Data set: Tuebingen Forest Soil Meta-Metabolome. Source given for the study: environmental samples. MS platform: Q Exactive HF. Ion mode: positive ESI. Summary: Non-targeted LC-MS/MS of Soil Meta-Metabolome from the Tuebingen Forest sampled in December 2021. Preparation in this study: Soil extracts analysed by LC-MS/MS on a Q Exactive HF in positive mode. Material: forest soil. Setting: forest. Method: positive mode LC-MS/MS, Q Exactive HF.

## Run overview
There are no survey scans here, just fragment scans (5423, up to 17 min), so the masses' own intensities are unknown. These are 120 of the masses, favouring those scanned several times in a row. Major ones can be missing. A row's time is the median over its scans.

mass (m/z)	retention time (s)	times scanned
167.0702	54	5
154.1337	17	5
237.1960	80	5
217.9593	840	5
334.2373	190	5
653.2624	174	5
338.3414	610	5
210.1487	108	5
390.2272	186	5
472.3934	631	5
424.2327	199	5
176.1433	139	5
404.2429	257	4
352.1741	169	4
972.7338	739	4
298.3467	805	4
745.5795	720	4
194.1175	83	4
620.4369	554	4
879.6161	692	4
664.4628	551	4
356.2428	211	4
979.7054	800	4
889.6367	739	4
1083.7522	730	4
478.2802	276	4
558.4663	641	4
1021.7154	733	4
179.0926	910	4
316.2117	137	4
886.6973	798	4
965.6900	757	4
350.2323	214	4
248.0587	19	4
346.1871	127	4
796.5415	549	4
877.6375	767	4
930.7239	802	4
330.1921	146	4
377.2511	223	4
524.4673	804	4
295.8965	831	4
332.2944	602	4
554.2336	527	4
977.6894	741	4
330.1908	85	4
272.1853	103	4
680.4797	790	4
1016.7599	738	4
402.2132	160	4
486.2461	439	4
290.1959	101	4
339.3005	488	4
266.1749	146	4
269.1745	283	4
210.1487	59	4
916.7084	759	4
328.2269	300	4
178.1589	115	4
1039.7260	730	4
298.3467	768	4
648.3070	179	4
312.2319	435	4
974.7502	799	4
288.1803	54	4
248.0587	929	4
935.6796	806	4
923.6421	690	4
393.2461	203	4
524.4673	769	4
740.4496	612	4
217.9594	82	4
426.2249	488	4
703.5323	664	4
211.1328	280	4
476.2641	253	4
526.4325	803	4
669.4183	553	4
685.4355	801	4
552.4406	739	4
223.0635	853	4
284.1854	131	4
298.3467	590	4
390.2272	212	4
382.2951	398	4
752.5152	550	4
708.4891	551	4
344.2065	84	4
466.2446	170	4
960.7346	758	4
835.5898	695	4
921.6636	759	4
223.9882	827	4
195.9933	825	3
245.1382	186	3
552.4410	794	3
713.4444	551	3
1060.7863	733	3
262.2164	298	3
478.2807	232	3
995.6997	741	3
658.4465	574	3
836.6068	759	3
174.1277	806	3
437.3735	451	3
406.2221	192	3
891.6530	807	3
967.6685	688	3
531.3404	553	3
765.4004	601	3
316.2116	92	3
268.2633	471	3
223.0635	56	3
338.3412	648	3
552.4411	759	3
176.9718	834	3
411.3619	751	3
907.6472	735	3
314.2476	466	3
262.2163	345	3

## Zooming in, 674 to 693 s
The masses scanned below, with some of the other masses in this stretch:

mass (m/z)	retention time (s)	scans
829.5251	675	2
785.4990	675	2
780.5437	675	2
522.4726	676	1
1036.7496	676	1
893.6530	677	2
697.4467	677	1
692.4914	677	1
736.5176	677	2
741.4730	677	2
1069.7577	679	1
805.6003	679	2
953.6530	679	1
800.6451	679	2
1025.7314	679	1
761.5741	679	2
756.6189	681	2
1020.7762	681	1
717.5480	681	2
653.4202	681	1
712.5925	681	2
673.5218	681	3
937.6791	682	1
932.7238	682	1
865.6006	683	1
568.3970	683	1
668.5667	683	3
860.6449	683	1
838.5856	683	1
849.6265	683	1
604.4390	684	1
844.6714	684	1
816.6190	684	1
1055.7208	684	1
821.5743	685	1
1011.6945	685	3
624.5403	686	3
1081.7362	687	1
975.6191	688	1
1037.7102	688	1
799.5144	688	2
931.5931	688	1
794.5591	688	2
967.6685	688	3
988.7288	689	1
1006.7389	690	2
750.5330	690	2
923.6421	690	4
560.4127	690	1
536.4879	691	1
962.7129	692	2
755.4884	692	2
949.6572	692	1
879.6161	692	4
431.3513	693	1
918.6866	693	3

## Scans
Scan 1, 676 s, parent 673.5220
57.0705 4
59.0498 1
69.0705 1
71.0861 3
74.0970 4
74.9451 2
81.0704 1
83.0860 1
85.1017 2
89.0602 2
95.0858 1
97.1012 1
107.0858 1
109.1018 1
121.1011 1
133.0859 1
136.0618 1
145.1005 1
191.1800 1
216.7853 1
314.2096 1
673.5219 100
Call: Ion C36H74NaO9+, likely [M+Na]+ of C36H74O9; structure open. Class: Organooxygen compounds. Another ion of the same compound would help confirm this.
Fragment ions: 673.5219 C36H74NaO9+ precursor | 191.1800 C14H23+ | 109.1018 C8H13+ | 107.0858 C8H11+ | 97.1012 C7H13+ | 95.0858 C7H11+ | 85.1017 C6H13+ | 83.0860 C6H11+ | 81.0704 C6H9+ | 71.0861 C5H11+ | 69.0705 C5H9+ | 59.0498 C3H7O+ | 57.0705 C4H9+

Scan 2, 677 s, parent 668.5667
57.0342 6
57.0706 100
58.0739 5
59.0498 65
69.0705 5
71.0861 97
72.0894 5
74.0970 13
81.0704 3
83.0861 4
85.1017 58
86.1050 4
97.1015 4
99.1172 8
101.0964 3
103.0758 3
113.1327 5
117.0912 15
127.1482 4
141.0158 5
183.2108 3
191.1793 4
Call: Elutes with scan 1, and the two masses fit one molecule, C36H74O9, as [M+Na]+ there and [M+NH4]+ here. The ion is then C36H78NO9+.
Fragment ions: 191.1793 C14H23+ | 117.0912 C6H13O2+ | 113.1327 C8H17+ | 99.1172 C7H15+ | 97.1015 C7H13+ | 85.1017 C6H13+ | 83.0861 C6H11+ | 71.0861 C5H11+ | 69.0705 C5H9+ | 59.0498 C3H7O+ | 57.0706 C4H9+ | 57.0342 C3H5O+
Chance of each structure for C36H74O9 [M+NH4]+: CCCCCCCCCCCCOCC(C)OCC(C)OCC(C)OCC(C)OCC(C)OCC(C)OCC(C)OCC(C)O (in silico) (13%) | CCCCCCCCCCCCOC(C)COC(C)COC(C)COC(C)COC(C)COC(C)COC(C)COC(C)CO (13%) | CCCCCCCCCCCCCCOCC(C)OCC(C)OCC(C)OCC(C)OCC(C)OCC(C)OCCOCCO (4%) | not listed (70%)

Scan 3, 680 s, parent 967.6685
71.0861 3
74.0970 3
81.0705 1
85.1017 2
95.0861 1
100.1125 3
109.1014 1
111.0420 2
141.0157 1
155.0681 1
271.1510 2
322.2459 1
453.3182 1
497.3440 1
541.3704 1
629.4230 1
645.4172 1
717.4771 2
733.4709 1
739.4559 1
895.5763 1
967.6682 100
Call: Fragments with one fitting formula: 109.1014 C8H13+, 100.1125 C6H14N+, 95.0861 C7H11+, 85.1017 C6H13+. No confident formula. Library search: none.

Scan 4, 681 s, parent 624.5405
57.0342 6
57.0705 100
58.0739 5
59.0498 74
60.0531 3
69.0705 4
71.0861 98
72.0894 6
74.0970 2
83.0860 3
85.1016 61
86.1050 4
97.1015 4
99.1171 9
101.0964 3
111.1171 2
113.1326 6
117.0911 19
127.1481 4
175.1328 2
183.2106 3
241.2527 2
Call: Tentative composition C34H74NO8+.
Fragment ions: 117.0911 C6H13O2+ | 113.1326 C8H17+ | 99.1171 C7H15+ | 85.1016 C6H13+ | 71.0861 C5H11+ | 69.0705 C5H9+ | 59.0498 C3H7O+ | 57.0705 C4H9+ | 57.0342 C3H5O+
Chance of each structure for C34H70O8 [M+NH4]+: CCCCCCCCCCCCCCCOCC(C)OCC(C)OCC(C)OCC(C)OCC(C)OCCOCCO (6%) | CCCCCCCCCCCCCOCC(C)OCC(C)OCC(C)OCC(C)OCC(C)OCC(C)OCC(C)O (in silico) (6%) | CCCCCCCCCCCCCCCCOCC(C)OCC(C)OCC(C)OCC(C)OCCOCCOCCO (in silico) (5%) | not listed (83%)

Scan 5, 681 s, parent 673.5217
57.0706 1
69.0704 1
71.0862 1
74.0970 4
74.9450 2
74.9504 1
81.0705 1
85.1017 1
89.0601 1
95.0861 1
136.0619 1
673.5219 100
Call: The ion is C36H74NaO9+. Another ion of the same compound would help confirm this.

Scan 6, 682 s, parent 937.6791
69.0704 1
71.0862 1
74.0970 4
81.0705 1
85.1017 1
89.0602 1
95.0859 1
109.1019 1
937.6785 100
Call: Ion C48H98NaO15+, likely [M+Na]+ of C48H98O15; structure open. Another ion of the same compound would help confirm this.
Fragment ions: 937.6785 C48H98NaO15+ precursor | 109.1019 C8H13+ | 95.0859 C7H11+ | 89.0602 C4H9O2+ | 85.1017 C6H13+ | 81.0705 C6H9+ | 71.0862 C5H11+ | 69.0704 C5H9+

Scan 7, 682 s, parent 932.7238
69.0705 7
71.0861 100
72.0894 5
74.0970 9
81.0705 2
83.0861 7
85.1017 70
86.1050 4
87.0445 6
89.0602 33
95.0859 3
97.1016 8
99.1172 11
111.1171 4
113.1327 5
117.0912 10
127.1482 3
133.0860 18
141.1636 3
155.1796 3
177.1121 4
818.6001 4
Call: Comes out with scan 6, and the two masses fit one molecule, C48H98O15, as [M+Na]+ there and [M+NH4]+ here. So this ion is probably C48H102NO15+.
Fragment ions: 177.1121 C8H17O4+ | 117.0912 C6H13O2+ | 113.1327 C8H17+ | 111.1171 C8H15+ | 99.1172 C7H15+ | 97.1016 C7H13+ | 89.0602 C4H9O2+ | 87.0445 C4H7O2+ | 85.1017 C6H13+ | 83.0861 C6H11+ | 71.0861 C5H11+ | 69.0705 C5H9+
Chance of each structure for C48H98O15 [M+NH4]+: CCCCCCCCCCCCCCOCC(C)OCC(C)OCC(C)OCC(C)OCC(C)OCC(C)OCCOCCOCCOCCOCCOCCOCCOCCO (in silico) (13%) | not listed (87%)

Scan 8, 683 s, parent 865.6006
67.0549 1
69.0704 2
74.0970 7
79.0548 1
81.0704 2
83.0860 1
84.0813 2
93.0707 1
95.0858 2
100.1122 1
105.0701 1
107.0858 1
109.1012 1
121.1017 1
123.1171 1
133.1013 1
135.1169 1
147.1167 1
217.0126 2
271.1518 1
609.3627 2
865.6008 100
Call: Fragments with one fitting formula: 109.1012 C8H13+, 107.0858 C8H11+, 105.0701 C8H9+, 100.1122 C6H14N+, 95.0858 C7H11+, 84.0813 C5H10N+, 83.0860 C6H11+, 81.0704 C6H9+, 74.0970 C4H12N+. Often a marker: 84.0813 (lysine or pipecolate immonium); isomers are possible. No confident formula. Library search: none.

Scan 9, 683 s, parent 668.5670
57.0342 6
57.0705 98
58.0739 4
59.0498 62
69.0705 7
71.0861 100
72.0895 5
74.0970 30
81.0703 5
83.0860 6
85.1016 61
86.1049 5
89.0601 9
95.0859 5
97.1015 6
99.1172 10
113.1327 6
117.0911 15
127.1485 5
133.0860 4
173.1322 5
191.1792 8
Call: Comes out with scan 1, and the two masses fit one molecule, C36H74O9, as [M+Na]+ there and [M+NH4]+ here. That would make the ion C36H78NO9+.
Fragment ions: 191.1792 C14H23+ | 127.1485 C9H19+ | 117.0911 C6H13O2+ | 113.1327 C8H17+ | 99.1172 C7H15+ | 97.1015 C7H13+ | 95.0859 C7H11+ | 85.1016 C6H13+ | 83.0860 C6H11+ | 81.0703 C6H9+ | 71.0861 C5H11+ | 69.0705 C5H9+ | 59.0498 C3H7O+ | 57.0705 C4H9+ | 57.0342 C3H5O+

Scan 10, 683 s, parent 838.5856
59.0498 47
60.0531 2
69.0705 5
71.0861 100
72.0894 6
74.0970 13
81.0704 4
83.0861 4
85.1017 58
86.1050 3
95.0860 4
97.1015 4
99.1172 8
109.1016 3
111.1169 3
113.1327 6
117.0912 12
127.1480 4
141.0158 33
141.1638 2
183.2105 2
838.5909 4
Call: Fragments with one fitting formula: 117.0912 C6H13O2+, 113.1327 C8H17+, 99.1172 C7H15+, 85.1017 C6H13+. No confident formula. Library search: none.

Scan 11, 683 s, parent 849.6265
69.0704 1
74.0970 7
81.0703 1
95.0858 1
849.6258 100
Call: The ion is C44H90NaO13+. Another ion of the same compound would help confirm this.

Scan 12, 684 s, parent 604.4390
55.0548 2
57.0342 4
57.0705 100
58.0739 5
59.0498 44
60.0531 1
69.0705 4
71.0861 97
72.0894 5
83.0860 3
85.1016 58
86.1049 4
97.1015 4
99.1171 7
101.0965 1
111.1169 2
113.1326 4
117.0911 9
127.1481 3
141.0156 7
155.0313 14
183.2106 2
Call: Fragments with one fitting formula: 117.0911 C6H13O2+, 99.1171 C7H15+, 85.1016 C6H13+, 71.0861 C5H11+. No confident formula. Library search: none.

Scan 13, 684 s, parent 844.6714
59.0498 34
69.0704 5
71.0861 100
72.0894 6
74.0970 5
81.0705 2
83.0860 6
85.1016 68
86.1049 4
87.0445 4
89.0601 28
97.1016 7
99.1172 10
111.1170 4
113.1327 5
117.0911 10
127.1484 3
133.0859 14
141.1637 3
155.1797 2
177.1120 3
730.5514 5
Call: Ion C44H94NO13+, likely [M+NH4]+ of C44H90O13; structure open.
Fragment ions: 117.0911 C6H13O2+ | 113.1327 C8H17+ | 99.1172 C7H15+ | 97.1016 C7H13+ | 87.0445 C4H7O2+ | 85.1016 C6H13+ | 83.0860 C6H11+ | 71.0861 C5H11+ | 69.0704 C5H9+ | 59.0498 C3H7O+

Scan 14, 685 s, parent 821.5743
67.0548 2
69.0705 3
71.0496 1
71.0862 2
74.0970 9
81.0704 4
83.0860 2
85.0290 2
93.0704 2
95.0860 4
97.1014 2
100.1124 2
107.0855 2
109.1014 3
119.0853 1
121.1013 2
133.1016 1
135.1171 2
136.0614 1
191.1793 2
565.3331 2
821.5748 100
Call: Ion C42H86KO12+, likely [M+K]+ of C42H86O12; structure open. Another ion of the same compound would help confirm this.
Fragment ions: 821.5748 C42H86KO12+ precursor | 191.1793 C14H23+ | 119.0853 C9H11+ | 109.1014 C8H13+ | 107.0855 C8H11+ | 97.1014 C7H13+ | 95.0860 C7H11+ | 93.0704 C7H9+ | 85.0290 C4H5O2+ | 83.0860 C6H11+ | 81.0704 C6H9+ | 71.0862 C5H11+ | 71.0496 C4H7O+ | 69.0705 C5H9+ | 67.0548 C5H7+

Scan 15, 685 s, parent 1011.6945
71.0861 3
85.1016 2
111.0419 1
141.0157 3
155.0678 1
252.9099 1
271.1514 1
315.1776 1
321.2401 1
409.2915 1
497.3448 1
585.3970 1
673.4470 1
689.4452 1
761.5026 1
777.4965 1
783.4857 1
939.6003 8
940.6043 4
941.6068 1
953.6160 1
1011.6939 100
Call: Fragments with one fitting formula: 85.1016 C6H13+, 71.0861 C5H11+. No confident formula. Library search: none.

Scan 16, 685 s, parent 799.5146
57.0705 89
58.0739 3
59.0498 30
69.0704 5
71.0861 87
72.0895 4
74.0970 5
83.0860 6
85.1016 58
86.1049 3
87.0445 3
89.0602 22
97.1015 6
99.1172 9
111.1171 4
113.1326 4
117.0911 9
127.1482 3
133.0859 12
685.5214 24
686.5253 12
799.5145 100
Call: Fragments with one fitting formula: 117.0911 C6H13O2+, 99.1172 C7H15+, 97.1015 C7H13+, 89.0602 C4H9O2+, 85.1016 C6H13+, 83.0860 C6H11+, 74.0970 C4H12N+, 69.0704 C5H9+. Often a marker: 89.0602 (polyethylene glycol unit); isomers are possible. No confident formula. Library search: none.

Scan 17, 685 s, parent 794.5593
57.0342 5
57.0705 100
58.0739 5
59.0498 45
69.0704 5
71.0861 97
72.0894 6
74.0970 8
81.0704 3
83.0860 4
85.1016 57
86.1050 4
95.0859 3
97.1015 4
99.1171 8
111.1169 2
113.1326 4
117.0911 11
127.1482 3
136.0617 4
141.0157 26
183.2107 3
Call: Fragments with one fitting formula: 117.0911 C6H13O2+, 99.1171 C7H15+, 85.1016 C6H13+, 74.0970 C4H12N+, 69.0704 C5H9+. No confident formula. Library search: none.

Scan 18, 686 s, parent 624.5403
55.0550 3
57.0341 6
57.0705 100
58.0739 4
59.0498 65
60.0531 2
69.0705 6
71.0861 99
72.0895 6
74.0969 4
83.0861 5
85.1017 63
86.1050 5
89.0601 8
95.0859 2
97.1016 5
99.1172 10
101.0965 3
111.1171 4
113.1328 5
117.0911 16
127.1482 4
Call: Tentative composition C34H74NO8+.
Fragment ions: 117.0911 C6H13O2+ | 113.1328 C8H17+ | 99.1172 C7H15+ | 97.1016 C7H13+ | 85.1017 C6H13+ | 83.0861 C6H11+ | 71.0861 C5H11+ | 69.0705 C5H9+ | 59.0498 C3H7O+ | 57.0705 C4H9+ | 57.0341 C3H5O+
Chance of each structure for C34H70O8 [M+NH4]+: CCCCCCCCCCCCCCCOCC(C)OCC(C)OCC(C)OCC(C)OCC(C)OCCOCCO (6%) | CCCCCCCCCCCCCOCC(C)OCC(C)OCC(C)OCC(C)OCC(C)OCC(C)OCC(C)O (in silico) (6%) | CCCCCCCCCCCCCCCCOCC(C)OCC(C)OCC(C)OCC(C)OCCOCCOCCO (in silico) (5%) | not listed (83%)

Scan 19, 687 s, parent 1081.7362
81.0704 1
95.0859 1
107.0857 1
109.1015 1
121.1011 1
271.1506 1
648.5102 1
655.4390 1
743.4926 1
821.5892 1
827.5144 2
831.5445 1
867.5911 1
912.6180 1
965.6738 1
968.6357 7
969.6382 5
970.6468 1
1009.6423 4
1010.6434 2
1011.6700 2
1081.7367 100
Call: Fragments with one fitting formula: 109.1015 C8H13+, 107.0857 C8H11+, 95.0859 C7H11+, 81.0704 C6H9+. No confident formula. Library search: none.

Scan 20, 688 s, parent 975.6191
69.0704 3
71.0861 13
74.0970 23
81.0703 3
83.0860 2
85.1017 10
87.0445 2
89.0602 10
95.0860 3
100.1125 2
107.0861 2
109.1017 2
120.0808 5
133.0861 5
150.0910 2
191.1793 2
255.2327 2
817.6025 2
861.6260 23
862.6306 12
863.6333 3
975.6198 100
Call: Fragments with one fitting formula: 120.0808 C8H10N+, 109.1017 C8H13+, 107.0861 C8H11+, 100.1125 C6H14N+, 95.0860 C7H11+, 89.0602 C4H9O2+, 87.0445 C4H7O2+, 85.1017 C6H13+, 83.0860 C6H11+, 81.0703 C6H9+, 74.0970 C4H12N+, 69.0704 C5H9+. Often a marker: 120.0808 (phenylalanine immonium), 89.0602 (polyethylene glycol unit); isomers are possible. No confident formula. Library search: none.

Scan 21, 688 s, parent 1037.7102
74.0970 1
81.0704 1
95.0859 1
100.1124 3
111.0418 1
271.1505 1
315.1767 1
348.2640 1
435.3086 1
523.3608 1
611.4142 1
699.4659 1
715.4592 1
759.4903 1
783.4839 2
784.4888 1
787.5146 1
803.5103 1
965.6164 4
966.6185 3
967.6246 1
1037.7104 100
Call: Fragments with one fitting formula: 100.1124 C6H14N+, 95.0859 C7H11+, 81.0704 C6H9+, 74.0970 C4H12N+. No confident formula. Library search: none.

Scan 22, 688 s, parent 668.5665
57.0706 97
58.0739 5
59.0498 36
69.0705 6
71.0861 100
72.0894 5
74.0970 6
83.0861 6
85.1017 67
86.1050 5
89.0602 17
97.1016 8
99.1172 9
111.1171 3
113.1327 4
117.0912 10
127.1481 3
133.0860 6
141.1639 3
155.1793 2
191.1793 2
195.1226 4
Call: This mass peaks at the same time as that of scan 1, and the two masses fit one molecule, C36H74O9, as [M+Na]+ there and [M+NH4]+ here. That would make the ion C36H78NO9+.
Fragment ions: 117.0912 C6H13O2+ | 113.1327 C8H17+ | 99.1172 C7H15+ | 97.1016 C7H13+ | 85.1017 C6H13+ | 83.0861 C6H11+ | 71.0861 C5H11+ | 69.0705 C5H9+ | 59.0498 C3H7O+ | 57.0706 C4H9+
Chance of each structure for C36H74O9 [M+NH4]+: CCCCCCCCCCCCOCC(C)OCC(C)OCC(C)OCC(C)OCC(C)OCC(C)OCC(C)OCC(C)O (in silico) (13%) | CCCCCCCCCCCCOC(C)COC(C)COC(C)COC(C)COC(C)COC(C)COC(C)COC(C)CO (13%) | CCCCCCCCCCCCCCOCC(C)OCC(C)OCC(C)OCC(C)OCC(C)OCC(C)OCCOCCO (4%) | not listed (70%)

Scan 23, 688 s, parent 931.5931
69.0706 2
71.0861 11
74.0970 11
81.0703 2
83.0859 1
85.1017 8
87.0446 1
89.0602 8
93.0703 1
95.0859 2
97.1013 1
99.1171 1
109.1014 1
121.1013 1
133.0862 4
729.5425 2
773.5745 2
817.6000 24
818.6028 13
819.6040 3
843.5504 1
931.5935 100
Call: Fragments with one fitting formula: 109.1014 C8H13+, 99.1171 C7H15+, 95.0859 C7H11+, 93.0703 C7H9+, 89.0602 C4H9O2+, 87.0446 C4H7O2+, 85.1017 C6H13+, 81.0703 C6H9+, 74.0970 C4H12N+. Often a marker: 89.0602 (polyethylene glycol unit); isomers are possible. No confident formula. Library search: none.

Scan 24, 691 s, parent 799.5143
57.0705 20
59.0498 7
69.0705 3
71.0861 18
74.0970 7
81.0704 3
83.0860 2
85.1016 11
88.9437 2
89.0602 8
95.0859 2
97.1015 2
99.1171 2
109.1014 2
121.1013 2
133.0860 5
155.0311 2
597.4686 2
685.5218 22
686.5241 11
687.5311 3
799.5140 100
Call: Fragments with one fitting formula: 109.1014 C8H13+, 99.1171 C7H15+, 97.1015 C7H13+, 95.0859 C7H11+, 89.0602 C4H9O2+, 85.1016 C6H13+, 83.0860 C6H11+, 81.0704 C6H9+, 74.0970 C4H12N+, 71.0861 C5H11+. Often a marker: 89.0602 (polyethylene glycol unit); isomers are possible. No confident formula. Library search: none.

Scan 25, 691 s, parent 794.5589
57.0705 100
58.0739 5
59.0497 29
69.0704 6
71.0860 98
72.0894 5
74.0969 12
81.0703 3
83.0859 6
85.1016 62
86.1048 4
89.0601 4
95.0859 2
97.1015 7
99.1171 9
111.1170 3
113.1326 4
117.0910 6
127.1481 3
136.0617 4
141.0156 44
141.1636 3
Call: Fragments with one fitting formula: 117.0910 C6H13O2+, 99.1171 C7H15+, 97.1015 C7H13+, 85.1016 C6H13+, 83.0859 C6H11+, 74.0969 C4H12N+, 71.0860 C5H11+, 69.0704 C5H9+. No confident formula. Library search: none.

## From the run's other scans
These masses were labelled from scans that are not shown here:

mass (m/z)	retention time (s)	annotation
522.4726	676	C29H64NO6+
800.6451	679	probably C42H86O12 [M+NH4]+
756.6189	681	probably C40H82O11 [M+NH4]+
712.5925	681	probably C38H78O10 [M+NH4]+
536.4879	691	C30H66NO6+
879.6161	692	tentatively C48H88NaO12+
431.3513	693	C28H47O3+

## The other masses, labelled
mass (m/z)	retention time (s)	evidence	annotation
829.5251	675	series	likely a PEG-type polymer or detergent, one of a series 44.026 Da apart in neutral mass
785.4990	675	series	likely a PEG-type polymer or detergent, one of a series 44.026 Da apart in neutral mass
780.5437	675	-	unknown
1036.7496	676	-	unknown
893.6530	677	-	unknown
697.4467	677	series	likely a PEG-type polymer or detergent, one of a series 44.026 Da apart in neutral mass
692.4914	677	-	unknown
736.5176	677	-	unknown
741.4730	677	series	likely a PEG-type polymer or detergent, one of a series 44.026 Da apart in neutral mass
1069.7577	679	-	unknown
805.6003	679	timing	probably [M+Na]+ of the molecule that gives 800.6451 (C42H86O12)
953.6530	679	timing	probably [M+K]+ of the molecule that gives 932.7238 (C48H98O15)
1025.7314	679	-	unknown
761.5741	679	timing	probably [M+Na]+ of the molecule that gives 756.6189 (C40H82O11)
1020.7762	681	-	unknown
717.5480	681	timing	probably [M+Na]+ of the molecule that gives 712.5925 (C38H78O10)
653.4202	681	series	likely a PEG-type polymer or detergent, one of a series 44.026 Da apart in neutral mass
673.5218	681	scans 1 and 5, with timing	probably [M+Na]+ of the molecule that gives 668.5667 (C36H74O9)
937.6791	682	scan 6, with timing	probably [M+Na]+ of the molecule that gives 932.7238 (C48H98O15)
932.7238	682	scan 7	probably C48H98O15 [M+NH4]+
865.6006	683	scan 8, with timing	probably [M+K]+ of the molecule that gives 844.6714 (C44H90O13)
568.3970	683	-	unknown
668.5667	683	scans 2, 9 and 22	probably C36H74O9 [M+NH4]+
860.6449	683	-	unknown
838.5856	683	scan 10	unknown
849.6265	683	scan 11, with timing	probably [M+Na]+ of the molecule that gives 844.6714 (C44H90O13)
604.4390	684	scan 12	unknown
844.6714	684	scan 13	probably C44H90O13 [M+NH4]+
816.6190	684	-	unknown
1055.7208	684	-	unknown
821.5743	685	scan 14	probably C42H86O12 [M+K]+
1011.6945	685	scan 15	unknown
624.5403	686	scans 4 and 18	tentatively C34H74NO8+
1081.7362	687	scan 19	unknown
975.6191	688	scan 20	unknown
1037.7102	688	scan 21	unknown
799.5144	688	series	likely a PEG-type polymer or detergent, one of a series 44.026 Da apart in neutral mass
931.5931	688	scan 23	unknown
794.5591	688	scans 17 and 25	unknown
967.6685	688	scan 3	unknown
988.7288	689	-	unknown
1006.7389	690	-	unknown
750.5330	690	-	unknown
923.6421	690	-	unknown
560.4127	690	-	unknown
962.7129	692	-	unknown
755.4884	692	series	likely a PEG-type polymer or detergent, one of a series 44.026 Da apart in neutral mass
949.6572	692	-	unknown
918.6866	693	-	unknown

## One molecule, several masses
- At 679 s, 2 masses probably come from one molecule, C42H86O12: 800.6451 [M+NH4]+ and 805.6003 [M+Na]+.
- At 681 s, 2 masses probably come from one molecule, C40H82O11: 756.6189 [M+NH4]+ and 761.5741 [M+Na]+.
- At 681 s, 2 masses probably come from one molecule, C38H78O10: 712.5925 [M+NH4]+ and 717.5480 [M+Na]+.
- At 682 s, 3 masses probably come from one molecule, C48H98O15: 932.7238 [M+NH4]+, 937.6791 [M+Na]+ and 953.6530 [M+K]+.
- At 683 s, 2 masses probably come from one molecule, C36H74O9: 668.5667 [M+NH4]+ and 673.5218 [M+Na]+.
- At 684 s, 3 masses probably come from one molecule, C44H90O13: 844.6714 [M+NH4]+, 849.6265 [M+Na]+ and 865.6006 [M+K]+.